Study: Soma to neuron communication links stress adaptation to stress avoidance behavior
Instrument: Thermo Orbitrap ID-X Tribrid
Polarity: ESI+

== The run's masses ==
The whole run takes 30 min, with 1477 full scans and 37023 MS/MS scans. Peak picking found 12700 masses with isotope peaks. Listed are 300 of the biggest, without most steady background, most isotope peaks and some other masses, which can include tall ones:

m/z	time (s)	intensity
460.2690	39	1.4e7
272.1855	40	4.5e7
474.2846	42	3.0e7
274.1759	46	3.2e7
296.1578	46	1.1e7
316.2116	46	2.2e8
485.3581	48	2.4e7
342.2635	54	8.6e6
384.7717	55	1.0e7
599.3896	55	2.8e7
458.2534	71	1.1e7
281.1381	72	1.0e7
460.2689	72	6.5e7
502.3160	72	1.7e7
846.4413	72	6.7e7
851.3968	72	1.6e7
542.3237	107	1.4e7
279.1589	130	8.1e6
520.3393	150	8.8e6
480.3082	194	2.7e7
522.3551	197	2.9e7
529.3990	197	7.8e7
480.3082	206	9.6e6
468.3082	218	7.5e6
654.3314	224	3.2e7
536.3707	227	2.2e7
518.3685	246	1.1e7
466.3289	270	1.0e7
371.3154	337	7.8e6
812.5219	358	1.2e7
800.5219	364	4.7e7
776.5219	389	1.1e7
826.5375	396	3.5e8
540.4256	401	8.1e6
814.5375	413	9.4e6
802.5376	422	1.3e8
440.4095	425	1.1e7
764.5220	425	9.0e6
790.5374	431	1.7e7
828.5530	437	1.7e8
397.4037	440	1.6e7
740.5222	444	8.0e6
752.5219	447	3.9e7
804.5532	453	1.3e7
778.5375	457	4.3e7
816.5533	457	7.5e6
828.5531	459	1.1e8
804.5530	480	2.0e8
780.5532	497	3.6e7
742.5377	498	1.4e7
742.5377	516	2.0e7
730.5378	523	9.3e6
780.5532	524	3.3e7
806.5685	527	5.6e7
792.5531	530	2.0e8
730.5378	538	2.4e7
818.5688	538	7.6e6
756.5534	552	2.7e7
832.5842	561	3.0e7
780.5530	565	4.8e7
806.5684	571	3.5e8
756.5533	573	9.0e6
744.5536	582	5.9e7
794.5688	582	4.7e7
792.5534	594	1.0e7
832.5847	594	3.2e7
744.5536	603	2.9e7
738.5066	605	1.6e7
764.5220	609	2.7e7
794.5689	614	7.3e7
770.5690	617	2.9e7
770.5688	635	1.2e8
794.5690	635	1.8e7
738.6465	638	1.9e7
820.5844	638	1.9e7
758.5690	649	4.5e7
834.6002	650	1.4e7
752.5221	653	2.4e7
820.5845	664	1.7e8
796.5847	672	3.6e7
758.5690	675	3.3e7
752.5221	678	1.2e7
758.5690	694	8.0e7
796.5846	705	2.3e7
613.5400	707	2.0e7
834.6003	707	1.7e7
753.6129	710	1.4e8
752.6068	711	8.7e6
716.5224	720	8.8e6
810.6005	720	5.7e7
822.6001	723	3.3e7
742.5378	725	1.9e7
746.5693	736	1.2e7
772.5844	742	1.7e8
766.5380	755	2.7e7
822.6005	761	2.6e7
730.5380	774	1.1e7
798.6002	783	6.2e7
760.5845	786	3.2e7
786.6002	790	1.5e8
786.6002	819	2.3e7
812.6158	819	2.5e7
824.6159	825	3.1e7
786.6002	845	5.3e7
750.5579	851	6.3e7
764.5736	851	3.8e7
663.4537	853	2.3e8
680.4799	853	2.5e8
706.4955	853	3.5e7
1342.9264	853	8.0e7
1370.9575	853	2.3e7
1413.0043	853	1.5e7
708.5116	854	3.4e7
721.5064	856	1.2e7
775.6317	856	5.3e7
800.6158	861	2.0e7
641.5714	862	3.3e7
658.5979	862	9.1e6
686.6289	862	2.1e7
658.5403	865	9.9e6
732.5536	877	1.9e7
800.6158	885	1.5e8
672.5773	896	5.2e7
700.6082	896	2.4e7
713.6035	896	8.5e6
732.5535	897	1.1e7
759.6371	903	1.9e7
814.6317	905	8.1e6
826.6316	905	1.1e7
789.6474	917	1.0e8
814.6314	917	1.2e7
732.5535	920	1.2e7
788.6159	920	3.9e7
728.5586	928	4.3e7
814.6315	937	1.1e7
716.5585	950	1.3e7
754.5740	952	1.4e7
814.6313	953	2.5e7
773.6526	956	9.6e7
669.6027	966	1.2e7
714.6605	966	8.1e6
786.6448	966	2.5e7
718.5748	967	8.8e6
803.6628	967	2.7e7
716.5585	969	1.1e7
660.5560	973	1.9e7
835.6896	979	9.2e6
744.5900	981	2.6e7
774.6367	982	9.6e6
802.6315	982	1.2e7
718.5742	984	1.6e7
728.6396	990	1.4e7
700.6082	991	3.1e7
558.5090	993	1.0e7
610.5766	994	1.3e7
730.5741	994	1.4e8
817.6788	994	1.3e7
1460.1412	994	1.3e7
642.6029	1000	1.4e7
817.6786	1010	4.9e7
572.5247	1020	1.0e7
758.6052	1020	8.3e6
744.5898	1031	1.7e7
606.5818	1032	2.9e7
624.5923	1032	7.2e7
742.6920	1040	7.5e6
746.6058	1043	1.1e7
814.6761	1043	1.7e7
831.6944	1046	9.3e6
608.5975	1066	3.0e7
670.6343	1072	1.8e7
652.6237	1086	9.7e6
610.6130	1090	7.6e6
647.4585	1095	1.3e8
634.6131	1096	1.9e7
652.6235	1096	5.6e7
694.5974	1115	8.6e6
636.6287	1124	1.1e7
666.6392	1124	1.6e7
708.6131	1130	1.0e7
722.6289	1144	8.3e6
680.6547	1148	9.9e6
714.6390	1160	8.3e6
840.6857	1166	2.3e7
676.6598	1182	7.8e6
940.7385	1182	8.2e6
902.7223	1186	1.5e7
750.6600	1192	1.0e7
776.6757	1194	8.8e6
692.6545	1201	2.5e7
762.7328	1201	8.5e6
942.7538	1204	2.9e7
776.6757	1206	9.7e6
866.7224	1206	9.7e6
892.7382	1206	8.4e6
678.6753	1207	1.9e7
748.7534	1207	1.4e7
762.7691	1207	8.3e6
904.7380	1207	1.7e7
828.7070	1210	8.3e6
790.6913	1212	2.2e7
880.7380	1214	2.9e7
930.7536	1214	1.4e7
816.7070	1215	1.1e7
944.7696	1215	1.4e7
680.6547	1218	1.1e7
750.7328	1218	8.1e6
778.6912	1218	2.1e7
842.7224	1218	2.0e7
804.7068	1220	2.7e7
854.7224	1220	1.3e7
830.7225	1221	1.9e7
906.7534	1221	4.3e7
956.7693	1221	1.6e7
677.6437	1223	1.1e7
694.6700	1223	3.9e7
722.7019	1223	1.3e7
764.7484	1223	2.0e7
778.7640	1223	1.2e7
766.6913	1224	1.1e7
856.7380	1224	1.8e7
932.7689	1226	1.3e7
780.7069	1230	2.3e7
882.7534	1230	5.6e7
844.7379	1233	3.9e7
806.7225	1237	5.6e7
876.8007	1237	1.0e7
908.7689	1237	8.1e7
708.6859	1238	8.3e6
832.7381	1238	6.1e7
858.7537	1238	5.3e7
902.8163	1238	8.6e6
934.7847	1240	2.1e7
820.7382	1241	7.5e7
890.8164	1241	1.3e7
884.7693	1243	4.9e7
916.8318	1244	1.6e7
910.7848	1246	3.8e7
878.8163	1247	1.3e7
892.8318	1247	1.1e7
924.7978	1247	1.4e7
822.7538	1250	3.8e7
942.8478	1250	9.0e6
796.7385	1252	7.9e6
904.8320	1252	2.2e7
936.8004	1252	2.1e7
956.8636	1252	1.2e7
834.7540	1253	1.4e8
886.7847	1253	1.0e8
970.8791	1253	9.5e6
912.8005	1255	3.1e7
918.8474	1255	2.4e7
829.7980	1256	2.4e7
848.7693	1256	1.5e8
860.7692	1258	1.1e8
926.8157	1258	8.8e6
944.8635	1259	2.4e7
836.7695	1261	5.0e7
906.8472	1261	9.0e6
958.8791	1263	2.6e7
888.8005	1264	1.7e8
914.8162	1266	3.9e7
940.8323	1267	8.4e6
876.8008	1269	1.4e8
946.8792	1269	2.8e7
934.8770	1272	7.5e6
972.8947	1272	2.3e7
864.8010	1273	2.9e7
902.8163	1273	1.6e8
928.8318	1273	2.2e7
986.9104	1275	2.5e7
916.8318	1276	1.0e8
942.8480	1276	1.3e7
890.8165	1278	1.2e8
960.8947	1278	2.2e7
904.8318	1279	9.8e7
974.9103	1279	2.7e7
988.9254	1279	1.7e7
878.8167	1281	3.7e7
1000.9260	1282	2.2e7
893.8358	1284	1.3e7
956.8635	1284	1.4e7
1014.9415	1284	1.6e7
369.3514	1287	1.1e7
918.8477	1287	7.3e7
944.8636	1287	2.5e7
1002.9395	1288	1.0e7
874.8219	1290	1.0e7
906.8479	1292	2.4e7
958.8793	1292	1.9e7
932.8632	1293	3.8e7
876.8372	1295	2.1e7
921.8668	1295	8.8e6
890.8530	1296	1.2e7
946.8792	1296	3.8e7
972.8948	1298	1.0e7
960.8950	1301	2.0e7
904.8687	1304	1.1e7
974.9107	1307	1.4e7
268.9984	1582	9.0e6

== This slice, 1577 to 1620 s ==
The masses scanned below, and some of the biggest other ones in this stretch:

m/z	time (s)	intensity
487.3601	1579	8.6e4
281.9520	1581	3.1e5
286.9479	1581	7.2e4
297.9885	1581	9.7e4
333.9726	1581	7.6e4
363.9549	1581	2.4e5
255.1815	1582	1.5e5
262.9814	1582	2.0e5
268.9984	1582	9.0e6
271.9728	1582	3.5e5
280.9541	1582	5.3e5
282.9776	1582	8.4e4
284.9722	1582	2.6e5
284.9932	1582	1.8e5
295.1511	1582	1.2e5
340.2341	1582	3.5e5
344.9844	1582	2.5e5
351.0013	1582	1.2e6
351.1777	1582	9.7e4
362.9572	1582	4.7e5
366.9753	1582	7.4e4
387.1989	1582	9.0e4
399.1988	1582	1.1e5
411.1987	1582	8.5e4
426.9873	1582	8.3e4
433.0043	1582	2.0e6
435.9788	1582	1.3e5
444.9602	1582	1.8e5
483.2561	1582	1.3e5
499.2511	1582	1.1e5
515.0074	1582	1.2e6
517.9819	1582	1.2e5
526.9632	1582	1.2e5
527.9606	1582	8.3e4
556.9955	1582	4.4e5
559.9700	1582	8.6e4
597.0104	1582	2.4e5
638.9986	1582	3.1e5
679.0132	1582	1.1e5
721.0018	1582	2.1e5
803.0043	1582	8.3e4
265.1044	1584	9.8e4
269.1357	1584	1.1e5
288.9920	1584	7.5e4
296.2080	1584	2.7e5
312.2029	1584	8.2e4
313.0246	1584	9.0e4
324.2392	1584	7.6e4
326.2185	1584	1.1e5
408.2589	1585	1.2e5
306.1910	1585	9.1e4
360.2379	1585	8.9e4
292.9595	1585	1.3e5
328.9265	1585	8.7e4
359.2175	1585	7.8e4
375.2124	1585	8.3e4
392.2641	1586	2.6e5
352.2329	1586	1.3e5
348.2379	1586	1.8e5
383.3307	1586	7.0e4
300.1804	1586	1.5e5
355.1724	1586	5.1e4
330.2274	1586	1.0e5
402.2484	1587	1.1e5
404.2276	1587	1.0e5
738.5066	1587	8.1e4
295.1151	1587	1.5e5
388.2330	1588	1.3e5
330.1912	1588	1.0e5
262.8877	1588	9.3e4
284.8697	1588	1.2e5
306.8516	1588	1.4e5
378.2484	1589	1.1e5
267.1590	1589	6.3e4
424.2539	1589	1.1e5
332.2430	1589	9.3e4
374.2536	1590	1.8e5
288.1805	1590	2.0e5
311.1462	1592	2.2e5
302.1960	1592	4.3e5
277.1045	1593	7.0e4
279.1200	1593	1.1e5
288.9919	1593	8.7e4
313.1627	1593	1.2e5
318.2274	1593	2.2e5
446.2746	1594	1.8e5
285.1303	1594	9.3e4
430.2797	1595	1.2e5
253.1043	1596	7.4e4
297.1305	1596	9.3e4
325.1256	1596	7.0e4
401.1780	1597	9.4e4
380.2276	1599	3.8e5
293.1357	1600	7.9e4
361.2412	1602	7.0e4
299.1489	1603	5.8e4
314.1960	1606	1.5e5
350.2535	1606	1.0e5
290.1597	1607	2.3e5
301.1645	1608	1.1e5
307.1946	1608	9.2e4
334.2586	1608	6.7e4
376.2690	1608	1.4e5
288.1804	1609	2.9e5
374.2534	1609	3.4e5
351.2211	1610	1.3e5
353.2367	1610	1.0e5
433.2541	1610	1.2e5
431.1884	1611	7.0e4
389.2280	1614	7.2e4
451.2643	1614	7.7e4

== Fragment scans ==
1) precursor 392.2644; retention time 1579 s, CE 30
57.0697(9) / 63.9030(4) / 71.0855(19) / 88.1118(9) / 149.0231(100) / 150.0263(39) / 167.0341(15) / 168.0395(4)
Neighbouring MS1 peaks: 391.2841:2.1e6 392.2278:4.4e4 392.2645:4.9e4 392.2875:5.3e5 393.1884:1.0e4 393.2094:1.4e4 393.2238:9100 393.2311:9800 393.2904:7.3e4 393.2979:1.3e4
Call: Best ion formula, uncertain: C19H38NO7+. The call may need more than this one scan. Confidence 0.69. The spectrum may be mixed.

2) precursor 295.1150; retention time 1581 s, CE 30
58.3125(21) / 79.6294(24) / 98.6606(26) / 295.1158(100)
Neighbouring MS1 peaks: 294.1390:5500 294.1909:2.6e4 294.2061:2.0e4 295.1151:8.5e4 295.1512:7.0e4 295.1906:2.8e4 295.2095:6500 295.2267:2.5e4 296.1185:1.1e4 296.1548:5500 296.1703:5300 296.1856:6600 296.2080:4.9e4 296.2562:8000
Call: The ion is C13H20NaO6+. This ion alone may not settle the call. The spectrum may be mixed.

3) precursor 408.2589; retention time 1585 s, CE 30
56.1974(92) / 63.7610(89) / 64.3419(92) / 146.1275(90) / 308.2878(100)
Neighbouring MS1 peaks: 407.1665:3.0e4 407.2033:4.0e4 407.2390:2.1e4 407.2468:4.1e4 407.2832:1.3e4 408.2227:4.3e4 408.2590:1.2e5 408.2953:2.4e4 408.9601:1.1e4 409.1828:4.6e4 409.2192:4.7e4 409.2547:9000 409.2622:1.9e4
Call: Best ion formula, uncertain: C19H38NO8+. This scan alone may not settle the call. Much of the strong signal is not assigned to this ion.

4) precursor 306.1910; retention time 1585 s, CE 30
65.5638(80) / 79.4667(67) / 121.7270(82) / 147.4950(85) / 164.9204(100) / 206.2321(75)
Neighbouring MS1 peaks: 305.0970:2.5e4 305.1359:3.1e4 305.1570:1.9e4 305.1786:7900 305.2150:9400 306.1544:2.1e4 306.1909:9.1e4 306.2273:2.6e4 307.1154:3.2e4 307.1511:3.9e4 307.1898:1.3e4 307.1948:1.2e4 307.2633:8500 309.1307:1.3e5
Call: Best ion formula, uncertain: C14H28NO6+. This ion alone may not settle the call. Much of the strong signal is not assigned to this ion.

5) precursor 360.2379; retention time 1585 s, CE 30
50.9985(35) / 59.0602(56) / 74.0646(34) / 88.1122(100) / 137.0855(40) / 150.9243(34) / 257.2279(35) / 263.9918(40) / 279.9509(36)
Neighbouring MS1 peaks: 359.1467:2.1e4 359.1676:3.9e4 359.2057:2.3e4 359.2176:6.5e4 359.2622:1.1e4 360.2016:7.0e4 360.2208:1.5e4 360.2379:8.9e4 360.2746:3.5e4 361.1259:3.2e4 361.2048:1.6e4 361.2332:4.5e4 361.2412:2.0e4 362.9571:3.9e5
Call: Best ion formula, uncertain: C18H34NO6+. This scan alone may not settle the call. Much of the strong signal is not assigned to this ion. The spectrum may be mixed.

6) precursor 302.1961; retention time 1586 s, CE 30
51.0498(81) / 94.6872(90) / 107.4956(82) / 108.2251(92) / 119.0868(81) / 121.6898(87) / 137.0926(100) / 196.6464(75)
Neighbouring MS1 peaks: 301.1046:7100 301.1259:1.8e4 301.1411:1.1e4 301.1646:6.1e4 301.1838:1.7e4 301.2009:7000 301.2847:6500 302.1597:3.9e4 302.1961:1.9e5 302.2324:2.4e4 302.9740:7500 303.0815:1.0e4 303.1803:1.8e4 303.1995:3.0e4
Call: The ion is C15H28NO5+. This scan alone may not settle the call. Much of the strong signal is not assigned to this ion.

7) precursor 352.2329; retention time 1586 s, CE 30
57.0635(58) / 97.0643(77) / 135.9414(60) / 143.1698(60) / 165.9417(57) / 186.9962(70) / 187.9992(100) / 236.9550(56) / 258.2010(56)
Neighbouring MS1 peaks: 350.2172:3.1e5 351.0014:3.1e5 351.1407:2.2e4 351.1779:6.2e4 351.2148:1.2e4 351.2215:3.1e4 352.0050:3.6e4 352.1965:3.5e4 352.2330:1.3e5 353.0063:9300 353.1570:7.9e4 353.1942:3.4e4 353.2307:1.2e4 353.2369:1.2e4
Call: Best ion formula, uncertain: C16H34NO7+. This ion alone may not settle the call. Much of the strong signal is not assigned to this ion.

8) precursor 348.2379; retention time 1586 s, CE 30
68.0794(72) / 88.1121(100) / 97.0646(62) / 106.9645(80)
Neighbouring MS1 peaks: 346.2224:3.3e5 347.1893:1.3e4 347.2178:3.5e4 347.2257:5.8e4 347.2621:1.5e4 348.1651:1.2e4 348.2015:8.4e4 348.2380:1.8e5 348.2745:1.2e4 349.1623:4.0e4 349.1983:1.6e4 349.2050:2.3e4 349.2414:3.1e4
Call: The ion is C17H34NO6+. Confidence 0.90.

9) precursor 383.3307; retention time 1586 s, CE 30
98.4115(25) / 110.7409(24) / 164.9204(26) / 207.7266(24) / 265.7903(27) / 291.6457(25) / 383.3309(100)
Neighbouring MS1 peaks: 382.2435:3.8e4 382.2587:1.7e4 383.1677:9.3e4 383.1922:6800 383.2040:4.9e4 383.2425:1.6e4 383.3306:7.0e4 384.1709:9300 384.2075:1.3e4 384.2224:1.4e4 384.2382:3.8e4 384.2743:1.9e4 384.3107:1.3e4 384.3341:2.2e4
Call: Best ion formula, uncertain: C27H43O+. This scan alone may not settle the call. Much of the strong signal is not assigned to this ion. The spectrum may be mixed.

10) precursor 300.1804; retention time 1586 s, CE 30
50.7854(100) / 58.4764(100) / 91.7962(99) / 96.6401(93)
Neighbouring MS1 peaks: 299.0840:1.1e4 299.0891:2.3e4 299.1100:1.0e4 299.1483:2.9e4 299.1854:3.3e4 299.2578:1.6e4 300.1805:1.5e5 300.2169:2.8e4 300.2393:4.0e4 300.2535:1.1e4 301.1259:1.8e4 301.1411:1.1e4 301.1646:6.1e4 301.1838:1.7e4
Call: Best ion formula, uncertain: C15H26NO5+. This ion alone may not settle the call. Much of the strong signal is not assigned to this ion.

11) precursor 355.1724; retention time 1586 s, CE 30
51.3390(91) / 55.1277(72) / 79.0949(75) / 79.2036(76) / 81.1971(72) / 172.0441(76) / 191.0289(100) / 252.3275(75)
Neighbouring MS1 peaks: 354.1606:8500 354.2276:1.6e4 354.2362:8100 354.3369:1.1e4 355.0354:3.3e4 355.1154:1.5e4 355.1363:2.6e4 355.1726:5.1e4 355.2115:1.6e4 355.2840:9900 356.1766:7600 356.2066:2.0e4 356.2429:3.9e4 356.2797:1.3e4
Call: The ion is C16H28NaO7+. This ion alone may not settle the call. Much of the strong signal is not assigned to this ion. The spectrum may be mixed.

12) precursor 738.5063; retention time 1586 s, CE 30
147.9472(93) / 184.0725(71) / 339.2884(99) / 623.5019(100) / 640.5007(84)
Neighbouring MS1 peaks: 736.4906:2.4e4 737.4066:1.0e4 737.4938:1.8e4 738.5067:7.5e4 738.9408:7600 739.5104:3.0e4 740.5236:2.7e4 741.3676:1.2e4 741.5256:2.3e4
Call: Best ion formula, uncertain: C41H73NO8P+. Confidence 0.75.

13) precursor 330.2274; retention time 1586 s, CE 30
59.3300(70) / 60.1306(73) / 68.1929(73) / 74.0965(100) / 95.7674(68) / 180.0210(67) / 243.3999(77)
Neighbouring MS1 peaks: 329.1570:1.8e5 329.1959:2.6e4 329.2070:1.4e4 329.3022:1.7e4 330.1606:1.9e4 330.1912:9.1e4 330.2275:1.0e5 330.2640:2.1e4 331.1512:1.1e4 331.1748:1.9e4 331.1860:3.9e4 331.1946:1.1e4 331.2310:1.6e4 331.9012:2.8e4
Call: Best ion formula, uncertain: C17H32NO5+. This scan alone may not settle the call. Much of the strong signal is not assigned to this ion. The spectrum may be mixed.

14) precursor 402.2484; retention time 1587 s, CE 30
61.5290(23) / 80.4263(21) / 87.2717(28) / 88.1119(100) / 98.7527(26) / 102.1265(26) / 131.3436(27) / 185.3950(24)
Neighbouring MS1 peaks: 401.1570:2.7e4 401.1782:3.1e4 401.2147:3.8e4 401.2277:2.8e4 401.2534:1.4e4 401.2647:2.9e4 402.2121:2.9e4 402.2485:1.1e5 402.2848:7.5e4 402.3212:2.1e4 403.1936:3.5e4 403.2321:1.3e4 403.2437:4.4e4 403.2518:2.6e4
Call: Best ion formula, uncertain: C20H36NO7+. This ion alone may not settle the call. Much of the strong signal is not assigned to this ion. The spectrum may be mixed.

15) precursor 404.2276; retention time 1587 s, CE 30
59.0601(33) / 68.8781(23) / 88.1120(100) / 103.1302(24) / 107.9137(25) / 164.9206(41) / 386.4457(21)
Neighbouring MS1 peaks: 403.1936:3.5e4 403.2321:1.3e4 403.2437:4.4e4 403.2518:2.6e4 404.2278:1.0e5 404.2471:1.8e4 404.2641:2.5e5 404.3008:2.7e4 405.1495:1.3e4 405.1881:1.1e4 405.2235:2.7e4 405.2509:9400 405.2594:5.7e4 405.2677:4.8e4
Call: Low-mass fragments fit 88.1120 C5H14N+, 59.0601 C2H7N2+. The spectrum may be mixed.

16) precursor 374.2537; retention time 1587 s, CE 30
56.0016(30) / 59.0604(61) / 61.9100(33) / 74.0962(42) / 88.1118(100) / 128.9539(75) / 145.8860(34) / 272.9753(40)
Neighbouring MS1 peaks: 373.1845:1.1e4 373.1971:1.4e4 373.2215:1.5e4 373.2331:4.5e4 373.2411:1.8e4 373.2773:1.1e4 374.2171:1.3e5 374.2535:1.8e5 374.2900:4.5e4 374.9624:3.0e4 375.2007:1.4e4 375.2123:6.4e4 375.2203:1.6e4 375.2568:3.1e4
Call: Best ion formula, uncertain: C19H36NO6+. This scan alone may not settle the call. Much of the strong signal is not assigned to this ion. The spectrum may be mixed.

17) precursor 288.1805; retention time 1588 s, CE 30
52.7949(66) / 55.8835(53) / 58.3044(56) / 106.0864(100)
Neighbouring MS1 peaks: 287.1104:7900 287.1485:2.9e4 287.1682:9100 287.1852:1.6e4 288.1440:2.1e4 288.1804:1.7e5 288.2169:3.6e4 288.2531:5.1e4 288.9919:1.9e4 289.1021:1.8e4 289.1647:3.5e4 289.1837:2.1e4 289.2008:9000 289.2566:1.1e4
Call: The ion is C14H26NO5+. This scan alone may not settle the call. Much of the strong signal is not assigned to this ion.

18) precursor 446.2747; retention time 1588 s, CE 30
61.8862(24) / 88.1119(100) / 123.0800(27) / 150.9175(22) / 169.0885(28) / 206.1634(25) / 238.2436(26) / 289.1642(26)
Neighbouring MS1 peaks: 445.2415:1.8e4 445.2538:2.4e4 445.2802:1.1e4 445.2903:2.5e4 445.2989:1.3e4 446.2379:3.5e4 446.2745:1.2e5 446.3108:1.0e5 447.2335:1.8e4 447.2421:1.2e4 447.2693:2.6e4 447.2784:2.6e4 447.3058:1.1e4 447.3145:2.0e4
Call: Formula candidates: C22H40NO8+ 0.43. Low-mass fragments fit 123.0800 C8H11O+, 88.1119 C5H14N+. The spectrum may be mixed.

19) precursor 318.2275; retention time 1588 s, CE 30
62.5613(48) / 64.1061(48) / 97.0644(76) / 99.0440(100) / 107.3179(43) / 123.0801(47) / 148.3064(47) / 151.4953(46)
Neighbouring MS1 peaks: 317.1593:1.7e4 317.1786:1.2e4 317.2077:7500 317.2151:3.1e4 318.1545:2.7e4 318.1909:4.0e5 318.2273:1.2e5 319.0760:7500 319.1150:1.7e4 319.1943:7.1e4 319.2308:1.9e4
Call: The ion is C16H32NO5+. Much of the strong signal is not assigned to this ion. The spectrum may be mixed.

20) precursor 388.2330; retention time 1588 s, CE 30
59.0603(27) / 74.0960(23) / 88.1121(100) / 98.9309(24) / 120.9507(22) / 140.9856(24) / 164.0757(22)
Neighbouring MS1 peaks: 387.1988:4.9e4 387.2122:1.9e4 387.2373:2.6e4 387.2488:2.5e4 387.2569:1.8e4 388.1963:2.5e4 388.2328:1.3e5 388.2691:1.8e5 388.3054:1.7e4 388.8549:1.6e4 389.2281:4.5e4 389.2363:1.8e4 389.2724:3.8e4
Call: Best ion formula, uncertain: C19H34NO7+. This ion alone may not settle the call. Confidence 0.71. The spectrum may be mixed.

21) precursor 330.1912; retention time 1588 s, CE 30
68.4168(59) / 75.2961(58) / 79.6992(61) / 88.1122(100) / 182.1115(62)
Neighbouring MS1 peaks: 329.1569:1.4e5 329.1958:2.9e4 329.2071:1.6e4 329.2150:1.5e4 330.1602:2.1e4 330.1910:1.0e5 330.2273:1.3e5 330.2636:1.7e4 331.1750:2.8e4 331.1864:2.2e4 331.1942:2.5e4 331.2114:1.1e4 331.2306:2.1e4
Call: The ion is C16H28NO6+. This scan alone may not settle the call. Much of the strong signal is not assigned to this ion. The spectrum may be mixed.

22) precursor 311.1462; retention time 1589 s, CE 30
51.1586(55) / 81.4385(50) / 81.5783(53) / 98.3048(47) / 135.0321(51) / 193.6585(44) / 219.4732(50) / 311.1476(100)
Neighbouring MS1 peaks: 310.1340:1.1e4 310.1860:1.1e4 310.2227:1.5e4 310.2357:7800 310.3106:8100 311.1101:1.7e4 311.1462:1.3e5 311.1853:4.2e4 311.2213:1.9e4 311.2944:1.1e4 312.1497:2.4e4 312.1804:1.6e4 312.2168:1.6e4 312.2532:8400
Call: Best ion formula, uncertain: C14H24NaO6+. This scan alone may not settle the call. Much of the strong signal is not assigned to this ion.

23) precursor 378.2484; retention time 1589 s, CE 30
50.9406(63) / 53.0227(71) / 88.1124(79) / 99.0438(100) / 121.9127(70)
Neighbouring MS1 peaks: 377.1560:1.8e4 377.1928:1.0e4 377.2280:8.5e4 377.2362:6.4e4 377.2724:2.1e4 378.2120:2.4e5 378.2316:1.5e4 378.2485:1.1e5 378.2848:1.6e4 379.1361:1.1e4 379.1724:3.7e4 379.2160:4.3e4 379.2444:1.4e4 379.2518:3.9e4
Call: Best ion formula, uncertain: C18H36NO7+. This ion alone may not settle the call. The spectrum may be mixed.

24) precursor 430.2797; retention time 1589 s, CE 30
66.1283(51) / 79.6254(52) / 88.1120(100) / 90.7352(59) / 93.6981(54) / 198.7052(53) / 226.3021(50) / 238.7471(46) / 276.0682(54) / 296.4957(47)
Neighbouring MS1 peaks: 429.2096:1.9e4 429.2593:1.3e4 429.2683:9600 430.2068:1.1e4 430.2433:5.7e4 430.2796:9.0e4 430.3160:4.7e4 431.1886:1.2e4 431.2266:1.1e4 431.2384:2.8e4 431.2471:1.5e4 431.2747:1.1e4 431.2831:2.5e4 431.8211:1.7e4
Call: Best ion formula, uncertain: C22H40NO7+. This ion alone may not settle the call. Much of the strong signal is not assigned to this ion. The spectrum may be mixed.

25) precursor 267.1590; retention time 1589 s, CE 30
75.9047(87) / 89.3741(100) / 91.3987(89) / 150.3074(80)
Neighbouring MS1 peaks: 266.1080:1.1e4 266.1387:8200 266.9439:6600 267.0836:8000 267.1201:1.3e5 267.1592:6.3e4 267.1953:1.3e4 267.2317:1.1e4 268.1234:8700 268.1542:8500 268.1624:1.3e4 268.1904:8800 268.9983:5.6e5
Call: Best ion formula, uncertain: C15H23O4+. This scan alone may not settle the call. Much of the strong signal is not assigned to this ion. The spectrum may be mixed.

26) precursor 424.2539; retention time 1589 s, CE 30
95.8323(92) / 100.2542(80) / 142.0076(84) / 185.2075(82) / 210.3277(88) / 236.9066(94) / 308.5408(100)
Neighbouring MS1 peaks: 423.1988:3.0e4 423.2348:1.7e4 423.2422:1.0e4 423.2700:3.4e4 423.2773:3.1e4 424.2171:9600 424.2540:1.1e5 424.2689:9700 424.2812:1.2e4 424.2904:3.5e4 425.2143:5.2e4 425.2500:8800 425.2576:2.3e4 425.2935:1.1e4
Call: Best ion formula, uncertain: C19H38NO9+. This ion alone may not settle the call. Much of the strong signal is not assigned to this ion.

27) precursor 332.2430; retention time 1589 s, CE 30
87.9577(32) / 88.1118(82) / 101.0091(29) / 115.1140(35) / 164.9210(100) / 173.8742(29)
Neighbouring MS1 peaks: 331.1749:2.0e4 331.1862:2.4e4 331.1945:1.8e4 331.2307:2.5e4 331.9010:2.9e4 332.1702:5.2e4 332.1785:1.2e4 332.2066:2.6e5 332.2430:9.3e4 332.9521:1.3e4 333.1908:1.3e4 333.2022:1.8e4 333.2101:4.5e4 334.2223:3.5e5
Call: Best ion formula, uncertain: C17H34NO5+. This scan alone may not settle the call. Much of the strong signal is not assigned to this ion. The spectrum may be mixed.

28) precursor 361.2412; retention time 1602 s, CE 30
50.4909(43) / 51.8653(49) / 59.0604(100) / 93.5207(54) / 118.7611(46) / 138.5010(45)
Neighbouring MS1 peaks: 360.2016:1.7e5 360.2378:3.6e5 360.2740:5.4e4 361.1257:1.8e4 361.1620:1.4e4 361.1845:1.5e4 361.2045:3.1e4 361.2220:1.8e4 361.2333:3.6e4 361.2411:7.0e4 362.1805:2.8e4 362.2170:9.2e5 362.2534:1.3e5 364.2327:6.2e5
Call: Best ion formula, uncertain: C18H34NO6+. The selected precursor is its M+1 isotope peak. The spectrum may be mixed.

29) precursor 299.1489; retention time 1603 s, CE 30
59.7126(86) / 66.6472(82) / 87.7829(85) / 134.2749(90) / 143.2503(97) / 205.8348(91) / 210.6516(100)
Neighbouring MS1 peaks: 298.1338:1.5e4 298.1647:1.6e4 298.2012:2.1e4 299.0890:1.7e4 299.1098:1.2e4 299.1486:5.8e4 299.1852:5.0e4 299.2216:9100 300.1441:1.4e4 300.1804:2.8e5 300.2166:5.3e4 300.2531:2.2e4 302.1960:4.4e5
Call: Best ion formula, uncertain: C15H23O6+. This ion alone may not settle the call. Much of the strong signal is not assigned to this ion. The spectrum may be mixed.

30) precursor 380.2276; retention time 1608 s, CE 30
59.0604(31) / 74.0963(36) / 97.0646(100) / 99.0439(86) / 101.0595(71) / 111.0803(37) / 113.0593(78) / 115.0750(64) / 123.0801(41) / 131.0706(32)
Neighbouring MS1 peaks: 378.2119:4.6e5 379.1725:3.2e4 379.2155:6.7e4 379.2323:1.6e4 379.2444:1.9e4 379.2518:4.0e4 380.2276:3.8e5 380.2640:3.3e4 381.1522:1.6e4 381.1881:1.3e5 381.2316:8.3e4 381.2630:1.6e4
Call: The ion is C17H34NO8+. Confidence 0.97.

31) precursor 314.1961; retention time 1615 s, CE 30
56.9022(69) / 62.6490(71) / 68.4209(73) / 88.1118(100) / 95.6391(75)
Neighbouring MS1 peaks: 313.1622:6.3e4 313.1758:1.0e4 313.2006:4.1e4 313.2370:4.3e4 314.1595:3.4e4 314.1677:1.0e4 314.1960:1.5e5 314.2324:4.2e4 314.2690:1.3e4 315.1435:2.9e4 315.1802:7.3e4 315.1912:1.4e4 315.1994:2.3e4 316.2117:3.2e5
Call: Best ion formula, uncertain: C16H28NO5+. This ion alone may not settle the call. Much of the strong signal is not assigned to this ion.

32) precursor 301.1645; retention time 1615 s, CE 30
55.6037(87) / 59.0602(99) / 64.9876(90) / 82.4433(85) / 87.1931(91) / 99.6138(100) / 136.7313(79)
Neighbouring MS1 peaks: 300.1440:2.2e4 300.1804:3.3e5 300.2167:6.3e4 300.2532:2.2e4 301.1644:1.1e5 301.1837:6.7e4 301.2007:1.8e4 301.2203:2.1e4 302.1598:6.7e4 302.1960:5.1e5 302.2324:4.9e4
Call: Best ion formula, uncertain: C15H25O6+. This ion alone may not settle the call. Much of the strong signal is not assigned to this ion.

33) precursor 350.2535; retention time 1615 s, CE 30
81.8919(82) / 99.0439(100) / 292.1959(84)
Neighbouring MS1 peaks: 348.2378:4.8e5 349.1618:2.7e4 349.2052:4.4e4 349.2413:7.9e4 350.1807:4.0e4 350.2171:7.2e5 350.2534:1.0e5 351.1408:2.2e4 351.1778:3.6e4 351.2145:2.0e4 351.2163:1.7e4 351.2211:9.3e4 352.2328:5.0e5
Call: Best ion formula, uncertain: C17H36NO6+. This scan alone may not settle the call. Much of the strong signal is not assigned to this ion. The spectrum may be mixed.

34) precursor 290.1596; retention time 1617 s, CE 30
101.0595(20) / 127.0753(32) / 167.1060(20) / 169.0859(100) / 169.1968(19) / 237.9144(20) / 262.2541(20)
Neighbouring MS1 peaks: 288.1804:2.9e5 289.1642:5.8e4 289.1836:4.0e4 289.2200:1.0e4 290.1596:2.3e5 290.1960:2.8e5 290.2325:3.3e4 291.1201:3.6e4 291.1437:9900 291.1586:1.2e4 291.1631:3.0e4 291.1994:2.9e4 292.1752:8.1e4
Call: Ion C13H24NO6+, likely [M+NH4]+ of C13H20O6; structure open. Confidence 0.89. The spectrum may be mixed.

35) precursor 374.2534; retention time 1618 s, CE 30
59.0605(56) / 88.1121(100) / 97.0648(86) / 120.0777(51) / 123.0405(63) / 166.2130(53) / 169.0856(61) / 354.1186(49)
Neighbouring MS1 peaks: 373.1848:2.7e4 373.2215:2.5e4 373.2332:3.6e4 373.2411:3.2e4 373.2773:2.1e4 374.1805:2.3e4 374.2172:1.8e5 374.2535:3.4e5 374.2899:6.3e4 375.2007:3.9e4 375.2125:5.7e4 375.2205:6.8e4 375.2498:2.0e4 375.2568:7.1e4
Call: Best ion formula, uncertain: C19H36NO6+. This scan alone may not settle the call. Confidence 0.88.

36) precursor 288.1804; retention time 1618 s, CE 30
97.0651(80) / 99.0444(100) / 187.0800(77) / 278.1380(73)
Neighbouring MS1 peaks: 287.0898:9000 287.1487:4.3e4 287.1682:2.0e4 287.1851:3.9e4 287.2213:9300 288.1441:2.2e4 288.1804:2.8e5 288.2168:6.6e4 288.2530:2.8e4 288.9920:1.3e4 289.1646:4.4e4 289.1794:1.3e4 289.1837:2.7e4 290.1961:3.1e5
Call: Best ion formula, uncertain: C14H26NO5+. Confidence 0.87.

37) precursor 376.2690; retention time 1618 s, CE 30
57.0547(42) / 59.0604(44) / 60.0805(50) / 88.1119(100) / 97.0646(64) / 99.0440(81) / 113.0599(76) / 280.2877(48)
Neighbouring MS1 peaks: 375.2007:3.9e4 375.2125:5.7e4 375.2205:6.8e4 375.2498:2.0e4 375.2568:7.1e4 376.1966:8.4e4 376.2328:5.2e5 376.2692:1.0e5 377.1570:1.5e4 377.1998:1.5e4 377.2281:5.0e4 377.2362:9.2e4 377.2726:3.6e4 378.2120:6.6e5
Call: The ion is C19H38NO6+. This scan alone may not settle the call. Confidence 0.91. The spectrum may be mixed.

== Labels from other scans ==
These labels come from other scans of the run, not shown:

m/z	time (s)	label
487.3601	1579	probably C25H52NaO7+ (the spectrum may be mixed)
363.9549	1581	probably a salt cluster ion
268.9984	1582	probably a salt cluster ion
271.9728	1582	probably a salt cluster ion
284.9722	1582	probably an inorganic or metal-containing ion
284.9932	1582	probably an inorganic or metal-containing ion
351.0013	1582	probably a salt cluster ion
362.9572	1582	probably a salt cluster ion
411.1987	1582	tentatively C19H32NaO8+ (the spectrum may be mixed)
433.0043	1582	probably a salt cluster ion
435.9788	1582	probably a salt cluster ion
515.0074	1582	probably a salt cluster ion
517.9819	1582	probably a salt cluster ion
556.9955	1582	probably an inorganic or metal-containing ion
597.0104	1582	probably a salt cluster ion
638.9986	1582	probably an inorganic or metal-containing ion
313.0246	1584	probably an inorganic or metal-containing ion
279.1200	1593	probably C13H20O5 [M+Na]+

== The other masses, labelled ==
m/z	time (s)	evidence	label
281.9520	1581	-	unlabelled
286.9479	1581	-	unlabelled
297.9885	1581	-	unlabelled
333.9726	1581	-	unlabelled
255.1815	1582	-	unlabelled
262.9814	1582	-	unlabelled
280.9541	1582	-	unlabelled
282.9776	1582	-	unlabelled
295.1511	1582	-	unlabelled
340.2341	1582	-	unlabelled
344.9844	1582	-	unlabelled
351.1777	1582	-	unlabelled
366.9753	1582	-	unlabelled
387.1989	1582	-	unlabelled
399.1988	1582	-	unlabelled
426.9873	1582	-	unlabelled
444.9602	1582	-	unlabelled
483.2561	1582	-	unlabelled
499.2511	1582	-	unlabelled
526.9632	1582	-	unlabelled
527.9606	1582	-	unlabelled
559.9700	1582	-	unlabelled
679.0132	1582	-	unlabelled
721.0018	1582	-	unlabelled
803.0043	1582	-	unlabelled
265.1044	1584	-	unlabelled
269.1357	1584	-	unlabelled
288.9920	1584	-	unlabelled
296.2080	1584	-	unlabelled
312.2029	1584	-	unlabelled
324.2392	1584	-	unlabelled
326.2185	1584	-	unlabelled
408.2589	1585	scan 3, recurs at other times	tentatively C19H38NO8+ (the spectrum may be mixed) (perhaps background, or a peak's tail)
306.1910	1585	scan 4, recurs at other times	tentatively C14H28NO6+ (the spectrum may be mixed) (perhaps background, or a peak's tail)
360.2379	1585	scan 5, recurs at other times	tentatively C18H34NO6+ (the spectrum may be mixed) (perhaps background, or a peak's tail)
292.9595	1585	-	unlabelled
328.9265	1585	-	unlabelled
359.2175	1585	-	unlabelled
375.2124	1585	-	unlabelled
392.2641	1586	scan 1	tentatively C19H38NO7+ (the spectrum may be mixed)
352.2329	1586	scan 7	tentatively C16H34NO7+ (the spectrum may be mixed)
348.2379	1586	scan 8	C17H34NO6+
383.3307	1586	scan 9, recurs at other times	tentatively C27H43O+ (the spectrum may be mixed) (perhaps background, or a peak's tail)
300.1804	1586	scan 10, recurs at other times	tentatively C15H26NO5+ (the spectrum may be mixed) (perhaps background, or a peak's tail)
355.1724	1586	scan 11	probably C16H28NaO7+ (the spectrum may be mixed)
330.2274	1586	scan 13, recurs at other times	tentatively C17H32NO5+ (the spectrum may be mixed) (perhaps background, or a peak's tail)
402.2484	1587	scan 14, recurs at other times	tentatively C20H36NO7+ (the spectrum may be mixed) (perhaps background, or a peak's tail)
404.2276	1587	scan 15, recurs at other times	unlabelled (perhaps background, or a peak's tail)
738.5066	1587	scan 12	tentatively C41H73NO8P+
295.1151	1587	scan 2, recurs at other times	probably C13H20NaO6+ (the spectrum may be mixed) (perhaps background, or a peak's tail)
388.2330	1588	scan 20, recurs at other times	tentatively C19H34NO7+ (the spectrum may be mixed) (perhaps background, or a peak's tail)
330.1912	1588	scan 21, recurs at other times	probably C16H28NO6+ (the spectrum may be mixed) (perhaps background, or a peak's tail)
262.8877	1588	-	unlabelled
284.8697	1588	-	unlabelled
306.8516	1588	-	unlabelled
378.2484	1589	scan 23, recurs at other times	tentatively C18H36NO7+ (the spectrum may be mixed) (perhaps background, or a peak's tail)
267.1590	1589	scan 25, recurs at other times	tentatively C15H23O4+ (the spectrum may be mixed) (perhaps background, or a peak's tail)
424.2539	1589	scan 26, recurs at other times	tentatively C19H38NO9+ (the spectrum may be mixed) (perhaps background, or a peak's tail)
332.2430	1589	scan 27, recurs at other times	tentatively C17H34NO5+ (the spectrum may be mixed) (perhaps background, or a peak's tail)
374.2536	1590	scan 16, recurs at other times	tentatively C19H36NO6+ (the spectrum may be mixed) (perhaps background, or a peak's tail)
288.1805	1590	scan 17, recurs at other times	probably C14H26NO5+ (the spectrum may be mixed) (perhaps background, or a peak's tail)
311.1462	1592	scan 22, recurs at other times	tentatively C14H24NaO6+ (the spectrum may be mixed) (perhaps background, or a peak's tail)
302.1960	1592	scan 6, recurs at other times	probably C15H28NO5+ (the spectrum may be mixed) (perhaps background, or a peak's tail)
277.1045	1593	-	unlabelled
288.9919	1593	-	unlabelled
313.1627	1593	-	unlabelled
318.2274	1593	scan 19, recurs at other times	probably C16H32NO5+ (the spectrum may be mixed) (perhaps background, or a peak's tail)
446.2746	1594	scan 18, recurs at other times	unlabelled (perhaps background, or a peak's tail)
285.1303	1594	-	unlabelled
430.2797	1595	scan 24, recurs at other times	tentatively C22H40NO7+ (the spectrum may be mixed) (perhaps background, or a peak's tail)
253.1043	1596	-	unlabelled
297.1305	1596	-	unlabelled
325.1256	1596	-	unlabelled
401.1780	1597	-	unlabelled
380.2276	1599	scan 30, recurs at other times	C17H34NO8+ (perhaps background, or a peak's tail)
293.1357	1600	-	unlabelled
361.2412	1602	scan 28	perhaps an isotope peak of C18H34NO6+
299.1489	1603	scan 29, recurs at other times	tentatively C15H23O6+ (the spectrum may be mixed) (perhaps background, or a peak's tail)
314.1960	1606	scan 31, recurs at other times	tentatively C16H28NO5+ (the spectrum may be mixed) (perhaps background, or a peak's tail)
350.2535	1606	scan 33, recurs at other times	tentatively C17H36NO6+ (the spectrum may be mixed) (perhaps background, or a peak's tail)
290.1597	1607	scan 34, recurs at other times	probably C13H20O6 [M+NH4]+ (the spectrum may be mixed) (perhaps background, or a peak's tail)
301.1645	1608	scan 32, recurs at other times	tentatively C15H25O6+ (the spectrum may be mixed) (perhaps background, or a peak's tail)
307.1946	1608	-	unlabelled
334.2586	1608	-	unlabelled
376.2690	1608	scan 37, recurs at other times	probably C19H38NO6+ (the spectrum may be mixed) (perhaps background, or a peak's tail)
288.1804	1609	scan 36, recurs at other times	tentatively C14H26NO5+ (perhaps background, or a peak's tail)
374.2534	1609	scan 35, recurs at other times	tentatively C19H36NO6+ (perhaps background, or a peak's tail)
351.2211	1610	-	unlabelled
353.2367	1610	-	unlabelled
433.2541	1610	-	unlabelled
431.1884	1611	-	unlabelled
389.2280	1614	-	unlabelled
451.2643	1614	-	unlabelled